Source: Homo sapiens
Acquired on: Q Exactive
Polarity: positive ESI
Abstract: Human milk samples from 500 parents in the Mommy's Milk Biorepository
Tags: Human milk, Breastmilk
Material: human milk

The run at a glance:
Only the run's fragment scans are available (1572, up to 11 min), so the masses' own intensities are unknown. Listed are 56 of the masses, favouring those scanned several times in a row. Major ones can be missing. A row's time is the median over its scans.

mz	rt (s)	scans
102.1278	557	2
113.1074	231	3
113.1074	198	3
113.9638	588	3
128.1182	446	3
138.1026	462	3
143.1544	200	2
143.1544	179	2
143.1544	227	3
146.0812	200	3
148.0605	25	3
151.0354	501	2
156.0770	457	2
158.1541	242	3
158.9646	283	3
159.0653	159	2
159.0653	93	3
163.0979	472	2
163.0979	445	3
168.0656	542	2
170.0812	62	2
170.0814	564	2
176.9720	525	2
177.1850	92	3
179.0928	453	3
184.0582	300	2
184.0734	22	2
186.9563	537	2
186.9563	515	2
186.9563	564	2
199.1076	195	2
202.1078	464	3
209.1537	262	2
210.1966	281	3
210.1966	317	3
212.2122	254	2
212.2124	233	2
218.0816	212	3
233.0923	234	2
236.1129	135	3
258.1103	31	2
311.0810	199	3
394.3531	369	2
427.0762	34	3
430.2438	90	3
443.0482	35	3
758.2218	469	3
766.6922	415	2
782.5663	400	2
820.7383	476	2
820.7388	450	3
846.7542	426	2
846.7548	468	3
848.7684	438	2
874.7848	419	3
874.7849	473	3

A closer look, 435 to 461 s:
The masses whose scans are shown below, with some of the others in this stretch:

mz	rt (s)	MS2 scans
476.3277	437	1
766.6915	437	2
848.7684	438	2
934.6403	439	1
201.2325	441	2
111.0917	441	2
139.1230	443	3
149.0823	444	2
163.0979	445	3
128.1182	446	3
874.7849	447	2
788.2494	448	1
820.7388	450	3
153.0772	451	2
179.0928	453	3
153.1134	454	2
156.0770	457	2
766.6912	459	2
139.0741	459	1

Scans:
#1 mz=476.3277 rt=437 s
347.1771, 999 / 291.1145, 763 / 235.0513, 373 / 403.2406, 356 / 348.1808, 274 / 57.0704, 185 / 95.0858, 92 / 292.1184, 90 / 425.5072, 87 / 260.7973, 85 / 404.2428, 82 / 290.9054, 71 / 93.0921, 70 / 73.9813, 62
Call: [M+NH4]+ of C28H43O3P; best candidate, uncertain: bis(2,4-ditert-butylphenyl) hydrogen phosphite, CC(C)(C)c1ccc(OP(O)Oc2ccc(C(C)(C)C)cc2C(C)(C)C)c(C(C)(C)C)c1. Confidence 0.57. Class: Benzene and substituted derivatives.
Annotated peaks:
  57.0704 C4H9+
  95.0858 C7H11+
  235.0513 C12H12O3P+
  291.1145 C16H20O3P+
  347.1771 C20H28O3P+
  403.2406 C24H36O3P+
Possible structures for C28H43O3P [M+NH4]+ (probability):
  bis(2,4-ditert-butylphenyl) hydrogen phosphite, CC(C)(C)c1ccc(OP(O)Oc2ccc(C(C)(C)C)cc2C(C)(C)C)c(C(C)(C)C)c1 0.57
  other 0.43

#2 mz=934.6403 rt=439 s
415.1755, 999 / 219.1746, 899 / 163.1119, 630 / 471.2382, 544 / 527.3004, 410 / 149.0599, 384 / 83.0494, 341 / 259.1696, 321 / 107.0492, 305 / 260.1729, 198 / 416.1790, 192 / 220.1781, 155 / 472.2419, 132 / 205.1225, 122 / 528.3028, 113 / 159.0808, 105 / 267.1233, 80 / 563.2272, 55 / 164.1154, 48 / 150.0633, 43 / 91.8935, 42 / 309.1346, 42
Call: [M+NH4]+ of C56H84O10; best candidate, uncertain: CC(C)(C)c1cc(CCC(=O)OCC(CO)(COC(=O)CCc2cc(C(C)(C)C)c(O)c(C(C)(C)C)c2)COC(=O)CCc2cc(C(C)(C)C)c(O)c(C(C)(C)C)c2)cc(C(C)(C)C)c1O. Confidence 0.68.
Annotated peaks:
  83.0494 C5H7O+
  107.0492 C7H7O+
  149.0599 C9H9O2+
  159.0808 C11H11O+
  163.1119 C11H15O+
  205.1225 C13H17O2+
  219.1746 C15H23O+
  259.1696 C17H23O2+
  267.1233 C14H19O5+
  415.1755 C23H27O7+
  471.2382 C27H35O7+
  527.3004 C31H43O7+
Possible structures for C56H84O10 [M+NH4]+ (probability):
  CC(C)(C)c1cc(CCC(=O)OCC(CO)(COC(=O)CCc2cc(C(C)(C)C)c(O)c(C(C)(C)C)c2)COC(=O)CCc2cc(C(C)(C)C)c(O)c(C(C)(C)C)c2)cc(C(C)(C)C)c1O 0.68
  other 0.32

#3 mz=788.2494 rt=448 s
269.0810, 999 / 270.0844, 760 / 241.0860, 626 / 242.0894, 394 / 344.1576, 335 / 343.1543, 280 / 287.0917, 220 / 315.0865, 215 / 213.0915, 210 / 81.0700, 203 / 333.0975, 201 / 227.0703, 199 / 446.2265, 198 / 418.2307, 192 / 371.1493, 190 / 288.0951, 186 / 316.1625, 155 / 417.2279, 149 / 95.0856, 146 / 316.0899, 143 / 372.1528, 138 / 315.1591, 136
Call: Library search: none. Formula: undetermined. Low-mass fragments fit 95.0856 C7H11+, 81.0700 C6H9+.

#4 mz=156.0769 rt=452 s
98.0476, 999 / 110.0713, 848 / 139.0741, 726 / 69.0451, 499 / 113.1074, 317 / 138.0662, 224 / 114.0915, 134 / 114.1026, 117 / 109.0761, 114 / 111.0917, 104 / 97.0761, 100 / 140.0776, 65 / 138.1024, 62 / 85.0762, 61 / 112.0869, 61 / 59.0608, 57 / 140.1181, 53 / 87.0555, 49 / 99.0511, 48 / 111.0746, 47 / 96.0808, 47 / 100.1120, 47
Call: [M+H]+ of C6H9N3O2, probably histidine, NC(Cc1c[nH]cn1)C(=O)O. Confidence 0.76.
Annotated peaks:
  59.0608 C2H7N2+
  69.0451 C3H5N2+
  85.0762 C4H9N2+
  87.0555 C3H7N2O+
  97.0761 C5H9N2+
  110.0713 C5H8N3+ histidine immonium
  112.0869 C5H10N3+
  138.0662 C6H8N3O+
  139.0741 C6H9N3O+•
Possible structures for C6H9N3O2 [M+H]+ (probability):
  histidine, NC(Cc1c[nH]cn1)C(=O)O 0.76
  other 0.24

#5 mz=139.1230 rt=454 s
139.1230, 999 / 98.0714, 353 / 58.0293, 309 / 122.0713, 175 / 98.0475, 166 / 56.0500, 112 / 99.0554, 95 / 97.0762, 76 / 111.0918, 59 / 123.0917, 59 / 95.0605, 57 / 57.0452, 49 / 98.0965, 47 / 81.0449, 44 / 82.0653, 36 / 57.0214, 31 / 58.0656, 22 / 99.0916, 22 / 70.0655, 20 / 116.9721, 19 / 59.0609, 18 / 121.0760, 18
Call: Best ion formula, uncertain: C8H15N2+. This spectrum alone may not be enough to confirm it.

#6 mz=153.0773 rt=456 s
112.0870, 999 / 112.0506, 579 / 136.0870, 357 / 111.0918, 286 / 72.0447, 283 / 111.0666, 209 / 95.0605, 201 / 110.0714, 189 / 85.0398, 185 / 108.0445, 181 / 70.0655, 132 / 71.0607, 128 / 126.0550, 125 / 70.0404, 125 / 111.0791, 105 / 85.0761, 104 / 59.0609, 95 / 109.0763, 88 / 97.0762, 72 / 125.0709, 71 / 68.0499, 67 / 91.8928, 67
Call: Best ion formula, uncertain: C6H9N4O+. Confidence 0.85.
Annotated peaks:
  59.0609 C2H7N2+
  68.0499 C4H6N+
  70.0655 C4H8N+
  71.0607 C3H7N2+
  72.0447 C3H6NO+
  85.0398 C3H5N2O+
  85.0761 C4H9N2+
  95.0605 C5H7N2+
  97.0762 C5H9N2+
  110.0714 C5H8N3+
  111.0666 C4H7N4+
  112.0506 C4H6N3O+

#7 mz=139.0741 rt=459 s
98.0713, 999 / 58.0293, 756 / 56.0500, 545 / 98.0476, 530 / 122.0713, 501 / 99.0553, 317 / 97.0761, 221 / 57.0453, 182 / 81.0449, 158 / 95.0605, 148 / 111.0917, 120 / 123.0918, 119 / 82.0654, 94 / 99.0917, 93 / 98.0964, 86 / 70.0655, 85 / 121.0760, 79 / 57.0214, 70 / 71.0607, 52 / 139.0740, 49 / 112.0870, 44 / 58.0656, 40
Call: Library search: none. Formula: undetermined. Low-mass fragments fit 122.0713 C6H8N3+, 99.0553 C4H7N2O+, 98.0713 C4H8N3+, 97.0761 C5H9N2+, 95.0605 C5H7N2+, 82.0654 C5H8N+, 81.0449 C4H5N2+, 71.0607 C3H7N2+, 70.0655 C4H8N+.

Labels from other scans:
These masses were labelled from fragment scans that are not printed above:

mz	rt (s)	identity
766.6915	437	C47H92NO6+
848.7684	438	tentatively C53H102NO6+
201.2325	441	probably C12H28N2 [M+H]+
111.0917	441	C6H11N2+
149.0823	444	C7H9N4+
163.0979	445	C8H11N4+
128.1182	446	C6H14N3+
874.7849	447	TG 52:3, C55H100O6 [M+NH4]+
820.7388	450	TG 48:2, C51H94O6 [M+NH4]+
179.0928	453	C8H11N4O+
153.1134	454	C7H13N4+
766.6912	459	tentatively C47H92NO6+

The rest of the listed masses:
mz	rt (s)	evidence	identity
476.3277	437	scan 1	tentatively bis(2,4-ditert-butylphenyl) hydrogen phosphite, C28H43O3P [M+NH4]+, usually a lab contaminant
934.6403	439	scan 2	tentatively CC(C)(C)c1cc(CCC(=O)OCC(CO)(COC(=O)CCc2cc(C(C)(C)C)c(O)c(C(C)(C)C)c2)COC(=O)CCc2cc(C(C)(C)C)c(O)c(C(C)(C)C)c2)cc(C(C)(C)C)c1O, C56H84O10 [M+NH4]+, usually a lab contaminant
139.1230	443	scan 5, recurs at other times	tentatively C8H15N2+ (perhaps background, or a peak's tail)
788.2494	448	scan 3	no label
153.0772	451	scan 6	tentatively C6H9N4O+
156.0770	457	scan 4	likely histidine, C6H9N3O2 [M+H]+
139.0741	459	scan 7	no label